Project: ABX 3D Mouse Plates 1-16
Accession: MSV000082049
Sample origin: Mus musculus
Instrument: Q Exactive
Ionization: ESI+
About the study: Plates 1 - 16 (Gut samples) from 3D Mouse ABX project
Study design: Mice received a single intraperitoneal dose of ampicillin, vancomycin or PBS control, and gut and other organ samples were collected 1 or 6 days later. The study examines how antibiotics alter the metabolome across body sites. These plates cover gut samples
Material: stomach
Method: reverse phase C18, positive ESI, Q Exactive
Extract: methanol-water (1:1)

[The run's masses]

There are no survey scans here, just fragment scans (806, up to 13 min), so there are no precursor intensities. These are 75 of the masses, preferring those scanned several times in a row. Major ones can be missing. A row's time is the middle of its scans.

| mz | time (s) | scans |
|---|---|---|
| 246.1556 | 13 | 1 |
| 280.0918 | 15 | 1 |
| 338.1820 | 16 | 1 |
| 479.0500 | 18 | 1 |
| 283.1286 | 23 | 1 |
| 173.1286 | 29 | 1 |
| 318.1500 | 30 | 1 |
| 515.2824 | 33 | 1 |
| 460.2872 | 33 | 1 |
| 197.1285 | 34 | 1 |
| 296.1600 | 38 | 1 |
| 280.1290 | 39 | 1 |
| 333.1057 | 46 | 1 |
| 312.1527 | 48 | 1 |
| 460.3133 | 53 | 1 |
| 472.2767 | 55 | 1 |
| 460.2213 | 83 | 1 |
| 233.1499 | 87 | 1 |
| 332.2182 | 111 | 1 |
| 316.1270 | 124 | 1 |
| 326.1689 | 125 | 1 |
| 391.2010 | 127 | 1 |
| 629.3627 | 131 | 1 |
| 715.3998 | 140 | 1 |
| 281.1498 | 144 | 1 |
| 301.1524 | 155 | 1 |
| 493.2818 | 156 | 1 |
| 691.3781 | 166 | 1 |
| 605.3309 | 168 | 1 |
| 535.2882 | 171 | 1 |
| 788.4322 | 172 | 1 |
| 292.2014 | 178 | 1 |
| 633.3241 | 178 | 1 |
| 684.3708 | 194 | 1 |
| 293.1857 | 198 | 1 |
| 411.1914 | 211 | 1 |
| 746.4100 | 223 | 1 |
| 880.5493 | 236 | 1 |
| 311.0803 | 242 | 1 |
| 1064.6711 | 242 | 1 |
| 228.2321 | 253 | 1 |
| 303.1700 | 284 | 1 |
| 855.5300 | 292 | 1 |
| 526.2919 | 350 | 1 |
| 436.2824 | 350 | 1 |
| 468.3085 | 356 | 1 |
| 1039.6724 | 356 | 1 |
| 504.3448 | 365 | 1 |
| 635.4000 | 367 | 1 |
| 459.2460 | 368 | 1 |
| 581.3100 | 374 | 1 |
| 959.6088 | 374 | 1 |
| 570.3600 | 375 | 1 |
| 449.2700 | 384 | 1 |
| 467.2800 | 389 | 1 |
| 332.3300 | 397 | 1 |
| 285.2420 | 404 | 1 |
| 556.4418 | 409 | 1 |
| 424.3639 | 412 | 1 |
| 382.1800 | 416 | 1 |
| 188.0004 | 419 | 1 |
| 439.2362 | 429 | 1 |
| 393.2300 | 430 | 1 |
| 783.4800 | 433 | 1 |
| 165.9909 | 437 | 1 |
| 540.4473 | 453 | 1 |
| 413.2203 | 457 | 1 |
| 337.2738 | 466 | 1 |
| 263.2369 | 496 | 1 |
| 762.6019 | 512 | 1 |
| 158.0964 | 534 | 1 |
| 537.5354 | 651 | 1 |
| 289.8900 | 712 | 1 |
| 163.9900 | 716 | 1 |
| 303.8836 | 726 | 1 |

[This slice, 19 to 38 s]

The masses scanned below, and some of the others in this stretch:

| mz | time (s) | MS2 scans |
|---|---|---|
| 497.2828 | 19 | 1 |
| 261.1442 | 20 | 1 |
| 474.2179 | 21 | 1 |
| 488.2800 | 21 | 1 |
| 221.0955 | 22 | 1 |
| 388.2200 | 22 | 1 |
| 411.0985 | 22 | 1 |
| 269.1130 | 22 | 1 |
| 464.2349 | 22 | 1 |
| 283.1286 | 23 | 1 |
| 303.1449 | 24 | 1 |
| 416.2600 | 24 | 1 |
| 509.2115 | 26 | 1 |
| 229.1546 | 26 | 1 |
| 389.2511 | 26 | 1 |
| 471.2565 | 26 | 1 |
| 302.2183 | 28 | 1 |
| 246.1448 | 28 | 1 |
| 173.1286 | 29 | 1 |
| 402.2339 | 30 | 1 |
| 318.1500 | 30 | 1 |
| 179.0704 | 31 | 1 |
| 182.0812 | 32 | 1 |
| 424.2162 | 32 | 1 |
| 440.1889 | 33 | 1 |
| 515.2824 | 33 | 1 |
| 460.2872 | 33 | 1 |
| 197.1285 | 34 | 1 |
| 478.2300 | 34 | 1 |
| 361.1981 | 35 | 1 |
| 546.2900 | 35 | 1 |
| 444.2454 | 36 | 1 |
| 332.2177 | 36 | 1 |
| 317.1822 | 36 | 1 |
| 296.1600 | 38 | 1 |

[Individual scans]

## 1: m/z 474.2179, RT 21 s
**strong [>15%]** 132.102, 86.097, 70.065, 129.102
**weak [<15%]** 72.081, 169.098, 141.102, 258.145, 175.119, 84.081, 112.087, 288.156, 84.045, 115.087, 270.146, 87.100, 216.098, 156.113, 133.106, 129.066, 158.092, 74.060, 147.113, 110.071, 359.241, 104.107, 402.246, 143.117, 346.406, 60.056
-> Small ions: 169.098 C8H13N2O2+, 141.102 C7H13N2O+, 132.102 C6H14NO2+, 129.102 C6H13N2O+, 112.087 C5H10N3+, 86.097 C5H12N+, 84.081 C5H10N+, 72.081 C4H10N+, 70.065 C4H8N+. Often a marker: 86.097 (leucine or isoleucine immonium), 70.065 (proline immonium); isomers are possible. No confident formula. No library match.

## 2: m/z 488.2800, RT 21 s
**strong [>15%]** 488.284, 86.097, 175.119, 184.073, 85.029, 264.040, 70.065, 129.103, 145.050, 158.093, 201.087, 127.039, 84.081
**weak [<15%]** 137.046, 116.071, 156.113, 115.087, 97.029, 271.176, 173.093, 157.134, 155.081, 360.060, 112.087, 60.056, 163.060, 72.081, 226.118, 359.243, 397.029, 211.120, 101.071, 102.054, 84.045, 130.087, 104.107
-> Small ions: 173.093 C7H13N2O3+, 158.093 C6H12N3O2+, 157.134 C8H17N2O+, 156.113 C7H14N3O+, 155.081 C7H11N2O2+, 137.046 C5H5N4O+, 129.103 C6H13N2O+, 127.039 C6H7O3+, 116.071 C5H10NO2+, 115.087 C5H11N2O+, 112.087 C5H10N3+, 97.029 C5H5O2+, 86.097 C5H12N+, 85.029 C4H5O2+, 84.081 C5H10N+, 72.081 C4H10N+, 70.065 C4H8N+. Often a marker: 84.081 (lysine or pipecolate immonium), 70.065 (proline immonium); isomers are possible. No confident formula. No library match.

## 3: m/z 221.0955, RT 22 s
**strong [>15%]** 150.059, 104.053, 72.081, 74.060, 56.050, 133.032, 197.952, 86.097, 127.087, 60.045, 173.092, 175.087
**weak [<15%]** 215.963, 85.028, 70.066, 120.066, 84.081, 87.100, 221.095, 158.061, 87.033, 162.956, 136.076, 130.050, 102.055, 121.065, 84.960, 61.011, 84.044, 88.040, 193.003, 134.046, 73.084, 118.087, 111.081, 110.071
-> [M+H]+ of C8H16N2O3S; a weak lead is Alanyl-methionine, CSCCC(NC(=O)C(C)N)C(=O)O or something close to it. (p = 0.54). Class: Carboxylic acids and derivatives.
Peak assignments: 221.095 precursor; 173.092 C7H13N2O3+ (CH4S lost); 150.059 C5H12NO2S+ (C3H5NO lost); 136.076 C8H10NO+; 133.032 C5H9O2S+ (C3H8N2O lost); 130.050 C5H8NO3+ (C3H9NS lost); 127.087 C6H11N2O+ (C2H6O2S lost); 121.065 C8H9O+; 120.066 C4H10NO3+; 104.053 C4H10NS+; 102.055 C4H8NO2+; 86.097 C5H12N+; 85.028 C4H5O2+; 84.081 C5H10N+; 74.060 C3H8NO+; 72.081 C4H10N+; 70.066 C4H8N+; 61.011 C2H5S+; 60.045 C2H6NO+; 56.050 C3H6N+

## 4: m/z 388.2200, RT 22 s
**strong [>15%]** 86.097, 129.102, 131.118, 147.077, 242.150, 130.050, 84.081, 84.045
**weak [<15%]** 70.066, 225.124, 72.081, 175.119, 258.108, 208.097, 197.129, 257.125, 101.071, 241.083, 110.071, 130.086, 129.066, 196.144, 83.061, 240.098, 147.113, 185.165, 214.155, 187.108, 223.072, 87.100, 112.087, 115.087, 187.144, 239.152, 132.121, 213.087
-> [M+H]+ of C16H29N5O6; a weak lead is Leu-Gln-Gln, CC(C)CC(N)C(=O)NC(CCC(N)=O)C(=O)NC(CCC(N)=O)C(=O)O or something close to it. (p = 0.52). Class: Polypeptides.
Chance of each structure for C16H29N5O6 [M+H]+: Leu-Gln-Gln, CC(C)CC(N)C(=O)NC(CCC(N)=O)C(=O)NC(CCC(N)=O)C(=O)O: 0.18; not listed: 0.82
Peak assignments: 257.125 C10H17N4O4+; 242.150 C11H20N3O3+; 241.083 C10H13N2O5+; 225.124 C11H17N2O3+; 208.097 C11H14NO3+; 197.129 C10H17N2O2+; 196.144 C10H18N3O+; 175.119 C6H15N4O2+; 147.077 C5H11N2O3+; 131.118 C6H15N2O+; 130.086 C6H12NO2+; 130.050 C5H8NO3+; 129.102 C6H13N2O+; 129.066 C5H9N2O2+; 110.071 C5H8N3+; 101.071 C4H9N2O+; 86.097 C5H12N+; 84.081 C5H10N+; 84.045 C4H6NO+; 72.081 C4H10N+; 70.066 C4H8N+

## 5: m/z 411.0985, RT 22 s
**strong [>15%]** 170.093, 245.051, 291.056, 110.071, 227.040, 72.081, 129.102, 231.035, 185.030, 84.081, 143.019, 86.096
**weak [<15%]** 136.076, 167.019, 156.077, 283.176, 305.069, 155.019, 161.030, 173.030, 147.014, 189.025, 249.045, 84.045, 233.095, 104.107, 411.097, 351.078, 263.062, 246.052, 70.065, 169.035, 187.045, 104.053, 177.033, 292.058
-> Losses from the precursor: C6H12O6 to 231.035. Small ions: 170.093 C7H12N3O2+, 156.077 C6H10N3O2+, 136.076 C8H10NO+, 129.102 C6H13N2O+, 110.071 C5H8N3+, 104.107 C5H14NO+, 86.096 C5H12N+, 84.081 C5H10N+, 84.045 C4H6NO+, 72.081 C4H10N+. Often a marker: 110.071 (histidine immonium), 86.096 (leucine or isoleucine immonium), 84.081 (lysine or pipecolate immonium); isomers are possible. Ranked ion formulas (unconfirmed): C12H19N4O12+ 0.09. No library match.

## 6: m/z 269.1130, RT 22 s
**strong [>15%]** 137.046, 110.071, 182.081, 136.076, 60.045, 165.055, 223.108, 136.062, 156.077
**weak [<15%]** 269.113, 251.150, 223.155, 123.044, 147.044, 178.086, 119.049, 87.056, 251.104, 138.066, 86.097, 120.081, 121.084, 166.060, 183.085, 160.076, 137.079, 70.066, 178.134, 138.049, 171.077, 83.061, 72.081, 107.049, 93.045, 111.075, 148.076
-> [M+H]+ of C12H16N2O5; a weak lead is Ser-Tyr, NC(CO)C(=O)NC(Cc1ccc(O)cc1)C(=O)O or something close to it. (p = 0.56). Class: Carboxylic acids and derivatives.
Peak assignments: 269.113 precursor; 223.108 C11H15N2O3+ (CH2O2 lost); 182.081 C9H12NO3+ (C3H5NO2 lost); 178.086 C10H12NO2+ (C2H5NO3 lost); 165.055 C9H9O3+; 147.044 C9H7O2+; 136.076 C8H10NO+; 123.044 C7H7O2+; 119.049 C8H7O+; 60.045 C2H6NO+

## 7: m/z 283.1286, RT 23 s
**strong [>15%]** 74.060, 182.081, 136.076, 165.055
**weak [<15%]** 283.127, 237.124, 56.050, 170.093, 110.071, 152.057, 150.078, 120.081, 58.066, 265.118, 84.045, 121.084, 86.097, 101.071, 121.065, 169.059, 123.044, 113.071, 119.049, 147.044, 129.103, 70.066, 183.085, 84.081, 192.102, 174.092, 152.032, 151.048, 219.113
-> Likely Thr-Tyr, CC(O)C(N)C(=O)NC(Cc1ccc(O)cc1)C(=O)O or a close isomer (C13H18N2O5, [M+H]+). (p = 0.76). Class: Carboxylic acids and derivatives.
Peak assignments: 283.127 precursor; 237.124 C12H17N2O3+ (CH2O2 lost); 182.081 C9H12NO3+; 165.055 C9H9O3+; 136.076 C8H10NO+; 120.081 C8H10N+; 74.060 C3H8NO+; 56.050 C3H6N+

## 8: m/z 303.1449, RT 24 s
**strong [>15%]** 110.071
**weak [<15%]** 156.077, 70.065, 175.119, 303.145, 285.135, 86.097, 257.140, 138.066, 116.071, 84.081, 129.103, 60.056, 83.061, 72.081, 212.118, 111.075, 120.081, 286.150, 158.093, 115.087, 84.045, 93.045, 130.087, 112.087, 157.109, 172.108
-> [M+H]+ of C15H18N4O3; a weak lead is Histidinyl-Phenylalanine, NC(Cc1cnc[nH]1)C(=O)NC(Cc1ccccc1)C(=O)O or something close to it. (p = 0.52). Class: Carboxylic acids and derivatives.
Chance of each structure for C15H18N4O3 [M+H]+: Histidinyl-Phenylalanine, NC(Cc1cnc[nH]1)C(=O)NC(Cc1ccccc1)C(=O)O: 0.34; Phe-his, NC(Cc1ccccc1)C(=O)NC(Cc1cnc[nH]1)C(=O)O: 0.05; not listed: 0.61
Peak assignments: 303.145 precursor; 285.135 C15H17N4O2+ (H2O lost); 257.140 C14H17N4O+ (CH2O2 lost); 156.077 C6H10N3O2+; 138.066 C6H8N3O+; 110.071 C5H8N3+; 86.097 C5H12N+; 70.065 C4H8N+

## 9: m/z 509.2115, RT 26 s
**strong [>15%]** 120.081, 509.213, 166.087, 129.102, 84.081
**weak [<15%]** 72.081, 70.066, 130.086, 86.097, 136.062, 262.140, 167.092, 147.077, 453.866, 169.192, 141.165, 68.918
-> Ion C20H34KN6O7+, likely [M+K]+ of C20H34N6O7; structure open. (p = 0.78). Class: Polypeptides. This ion alone may not settle the call.
Peak assignments: 509.213 precursor; 262.140 C10H20N3O5+; 166.087 C9H12NO2+; 147.077 C5H11N2O3+; 141.165 C10H21+; 136.062 C5H6N5+; 130.086 C6H12NO2+; 129.102 C6H13N2O+; 120.081 C8H10N+; 86.097 C5H12N+; 84.081 C5H10N+; 72.081 C4H10N+; 70.066 C4H8N+

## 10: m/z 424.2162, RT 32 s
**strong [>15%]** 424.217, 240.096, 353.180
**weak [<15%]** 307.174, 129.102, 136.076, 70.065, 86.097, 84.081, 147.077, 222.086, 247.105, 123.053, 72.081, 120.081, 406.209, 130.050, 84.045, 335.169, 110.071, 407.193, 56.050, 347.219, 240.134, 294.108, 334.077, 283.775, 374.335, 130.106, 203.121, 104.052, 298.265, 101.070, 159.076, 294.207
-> Ion C17H31N5NaO6+, likely [M+Na]+ of C17H31N5O6; structure open. (p = 0.96). Class: Polypeptides.
Chance of each structure for C17H31N5O6 [M+Na]+: CCC(C)C(NC(=O)C(C)NC(=O)C(N)CCC(N)=O)C(=O)NC(C)C(=O)O (in silico): 0.14; CC(C)CC(NC(=O)C(C)NC(=O)C(N)CCC(N)=O)C(=O)NC(C)C(=O)O (in silico): 0.05; not listed: 0.81
Peak assignments: 424.217 precursor; 353.180 C14H26N4NaO5+ (C3H5NO lost); 347.219 C16H31N2O6+ (CN3Na lost); 335.169 C14H24N4NaO4+ (C3H7NO2 lost); 307.174 C13H24N4NaO3+; 247.105 C11H16N2NaO3+; 240.134 C11H18N3O3+; 240.096 C8H15N3NaO4+; 222.086 C8H13N3NaO3+; 159.076 C6H11N2O3+; 147.077 C5H11N2O3+; 136.076 C8H10NO+; 130.050 C5H8NO3+; 129.102 C6H13N2O+; 123.053 C4H8N2NaO+; 120.081 C8H10N+; 110.071 C5H8N3+; 86.097 C5H12N+; 84.081 C5H10N+; 84.045 C4H6NO+; 72.081 C4H10N+; 70.065 C4H8N+; 56.050 C3H6N+

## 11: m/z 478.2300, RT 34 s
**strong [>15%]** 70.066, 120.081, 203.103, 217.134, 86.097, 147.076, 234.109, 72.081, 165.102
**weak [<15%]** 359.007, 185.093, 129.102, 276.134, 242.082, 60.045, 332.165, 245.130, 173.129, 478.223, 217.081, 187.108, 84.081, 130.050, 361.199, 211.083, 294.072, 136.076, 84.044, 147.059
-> Ion C22H32N5O7+, likely [M+H]+ of C22H31N5O7; structure open. (p = 0.99).
Chance of each structure for C22H31N5O7 [M+H]+: NC(=O)CCC(NC(=O)C(N)Cc1ccccc1)C(=O)N1CCCC1C(=O)NC(CO)C(=O)O (in silico): 0.18; not listed: 0.82
Peak assignments: 276.134 C14H18N3O3+; 245.130 C14H17N2O2+; 242.082 C14H12NO3+; 234.109 C8H16N3O5+; 217.134 C13H17N2O+; 203.103 C8H15N2O4+; 185.093 C8H13N2O3+; 173.129 C8H17N2O2+; 165.102 C9H13N2O+; 147.076 C5H11N2O3+; 129.102 C6H13N2O+; 120.081 C8H10N+; 86.097 C5H12N+; 72.081 C4H10N+; 70.066 C4H8N+; 60.045 C2H6NO+

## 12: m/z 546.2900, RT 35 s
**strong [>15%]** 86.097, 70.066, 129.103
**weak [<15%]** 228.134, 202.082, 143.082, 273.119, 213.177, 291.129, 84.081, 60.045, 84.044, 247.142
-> Composition C22H40N7O9+; not identified further. (p = 0.96). Class: Polypeptides.
Peak assignments: 228.134 C10H18N3O3+; 202.082 C7H12N3O4+; 143.082 C6H11N2O2+; 129.103 C6H13N2O+; 86.097 C5H12N+; 84.081 C5H10N+; 84.044 C4H6NO+; 70.066 C4H8N+; 60.045 C2H6NO+

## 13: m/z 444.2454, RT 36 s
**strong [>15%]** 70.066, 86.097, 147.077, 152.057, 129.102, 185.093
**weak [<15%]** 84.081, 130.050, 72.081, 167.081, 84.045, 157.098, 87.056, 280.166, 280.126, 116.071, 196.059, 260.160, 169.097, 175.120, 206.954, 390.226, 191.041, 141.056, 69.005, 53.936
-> Ion C19H34N5O7+, likely [M+H]+ of C19H33N5O7; structure open. (p = 0.98). Class: Polypeptides.
Chance of each structure for C19H33N5O7 [M+H]+: CC(C)CC(NC(=O)C(CO)NC(=O)C1CCCN1)C(=O)NC(CCC(N)=O)C(=O)O (in silico): 0.07; CCC(C)C(NC(=O)C(CO)NC(=O)C1CCCN1)C(=O)NC(CCC(N)=O)C(=O)O (in silico): 0.04; not listed: 0.89
Peak assignments: 280.166 C14H22N3O3+; 280.126 C8H18N5O6+; 260.160 C11H22N3O4+; 191.041 C4H7N4O5+; 185.093 C8H13N2O3+; 175.120 C6H15N4O2+; 169.097 C8H13N2O2+; 167.081 C8H11N2O2+; 157.098 C7H13N2O2+; 152.057 C5H6N5O+; 147.077 C5H11N2O3+; 141.056 C7H9O3+; 130.050 C5H8NO3+; 129.102 C6H13N2O+; 116.071 C5H10NO2+; 87.056 C3H7N2O+; 86.097 C5H12N+; 84.081 C5H10N+; 84.045 C4H6NO+; 72.081 C4H10N+; 70.066 C4H8N+

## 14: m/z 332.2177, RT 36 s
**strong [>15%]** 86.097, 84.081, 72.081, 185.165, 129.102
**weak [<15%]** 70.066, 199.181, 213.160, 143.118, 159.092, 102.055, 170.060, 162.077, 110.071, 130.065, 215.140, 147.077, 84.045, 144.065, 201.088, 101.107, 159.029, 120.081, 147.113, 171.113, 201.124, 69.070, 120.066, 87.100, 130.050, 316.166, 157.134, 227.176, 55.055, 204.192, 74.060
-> Ion C15H30N3O5+, likely [M+H]+ of C15H29N3O5; structure open. (p = 0.95).
Chance of each structure for C15H29N3O5 [M+H]+: Leu-Val-Thr, CC(C)CC(N)C(=O)NC(C(=O)NC(C(=O)O)C(C)O)C(C)C: 0.08; Ile-Val-Thr, CCC(C)C(N)C(=O)NC(C(=O)NC(C(=O)O)C(C)O)C(C)C: 0.03; not listed: 0.89
Peak assignments: 213.160 C11H21N2O2+; 199.181 C11H23N2O+; 185.165 C10H21N2O+; 159.092 C10H11N2+; 143.118 C7H15N2O+; 129.102 C6H13N2O+; 102.055 C4H8NO2+; 86.097 C5H12N+; 84.081 C5H10N+; 72.081 C4H10N+; 70.066 C4H8N+

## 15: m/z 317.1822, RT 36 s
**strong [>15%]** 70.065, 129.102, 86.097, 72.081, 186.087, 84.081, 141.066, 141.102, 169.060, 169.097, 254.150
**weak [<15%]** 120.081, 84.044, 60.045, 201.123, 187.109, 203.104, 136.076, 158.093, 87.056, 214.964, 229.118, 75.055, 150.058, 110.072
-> Ion C13H25N4O5+, likely [M+H]+ of C13H24N4O5; structure open. (p = 0.94).
Peak assignments: 254.150 C12H20N3O3+ (CH5NO2 lost); 229.118 C10H17N2O4+ (C3H8N2O lost); 201.123 C9H17N2O3+; 187.109 C8H15N2O3+; 186.087 C7H12N3O3+; 169.097 C8H13N2O2+; 169.060 C7H9N2O3+; 158.093 C6H12N3O2+; 141.102 C7H13N2O+; 141.066 C6H9N2O2+; 136.076 C8H10NO+; 129.102 C6H13N2O+; 120.081 C8H10N+; 87.056 C3H7N2O+; 86.097 C5H12N+; 84.081 C5H10N+; 84.044 C4H6NO+; 75.055 C2H7N2O+; 72.081 C4H10N+; 70.065 C4H8N+; 60.045 C2H6NO+

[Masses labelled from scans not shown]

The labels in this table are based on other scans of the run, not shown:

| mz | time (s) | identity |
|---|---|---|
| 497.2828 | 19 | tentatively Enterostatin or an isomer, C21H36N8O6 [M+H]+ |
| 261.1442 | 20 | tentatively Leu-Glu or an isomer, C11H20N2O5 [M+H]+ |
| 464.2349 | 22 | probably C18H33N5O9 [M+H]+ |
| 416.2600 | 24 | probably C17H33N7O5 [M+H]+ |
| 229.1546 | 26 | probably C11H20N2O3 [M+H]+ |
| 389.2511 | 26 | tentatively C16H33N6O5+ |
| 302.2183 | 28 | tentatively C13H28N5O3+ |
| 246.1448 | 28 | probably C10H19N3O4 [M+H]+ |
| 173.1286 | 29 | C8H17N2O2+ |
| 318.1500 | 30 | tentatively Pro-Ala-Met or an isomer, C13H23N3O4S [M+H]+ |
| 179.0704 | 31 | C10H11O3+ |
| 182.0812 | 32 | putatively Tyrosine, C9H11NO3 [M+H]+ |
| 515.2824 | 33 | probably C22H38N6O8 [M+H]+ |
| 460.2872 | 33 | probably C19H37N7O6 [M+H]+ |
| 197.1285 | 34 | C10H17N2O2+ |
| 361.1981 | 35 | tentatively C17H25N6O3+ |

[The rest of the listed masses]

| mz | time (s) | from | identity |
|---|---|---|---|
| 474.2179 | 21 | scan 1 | not assigned |
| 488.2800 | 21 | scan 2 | not assigned |
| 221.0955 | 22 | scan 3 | tentatively Alanyl-methionine or an isomer, C8H16N2O3S [M+H]+ |
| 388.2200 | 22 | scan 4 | tentatively Leu-Gln-Gln or an isomer, C16H29N5O6 [M+H]+ |
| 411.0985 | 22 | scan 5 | not assigned |
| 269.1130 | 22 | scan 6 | tentatively Ser-Tyr or an isomer, C12H16N2O5 [M+H]+ |
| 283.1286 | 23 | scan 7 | likely Thr-Tyr or an isomer, C13H18N2O5 [M+H]+ |
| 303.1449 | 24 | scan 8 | tentatively Histidinyl-Phenylalanine or an isomer, C15H18N4O3 [M+H]+ |
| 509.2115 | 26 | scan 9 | probably C20H34N6O7 [M+K]+ |
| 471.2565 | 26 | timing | probably [M+H]+ of the molecule that gives 509.2115 (C20H34N6O7) |
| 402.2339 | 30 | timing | probably [M+H]+ of the molecule that gives 424.2162 (C17H31N5O6) |
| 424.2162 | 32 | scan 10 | probably C17H31N5O6 [M+Na]+ |
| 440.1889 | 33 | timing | probably [M+K]+ of the molecule that gives 424.2162 (C17H31N5O6) |
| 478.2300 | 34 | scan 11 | probably C22H31N5O7 [M+H]+ |
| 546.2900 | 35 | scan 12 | C22H40N7O9+ |
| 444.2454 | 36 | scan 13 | probably C19H33N5O7 [M+H]+ |
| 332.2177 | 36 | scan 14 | probably C15H29N3O5 [M+H]+ |
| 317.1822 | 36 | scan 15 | probably C13H24N4O5 [M+H]+ |
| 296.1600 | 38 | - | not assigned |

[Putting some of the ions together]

- At 26 s, 2 masses probably come from one molecule, C20H34N6O7: 509.2115 [M+K]+ and 471.2565 [M+H]+.
- At 32 s, 3 masses probably come from one molecule, C17H31N5O6: 424.2162 [M+Na]+, 402.2339 [M+H]+ and 440.1889 [M+K]+.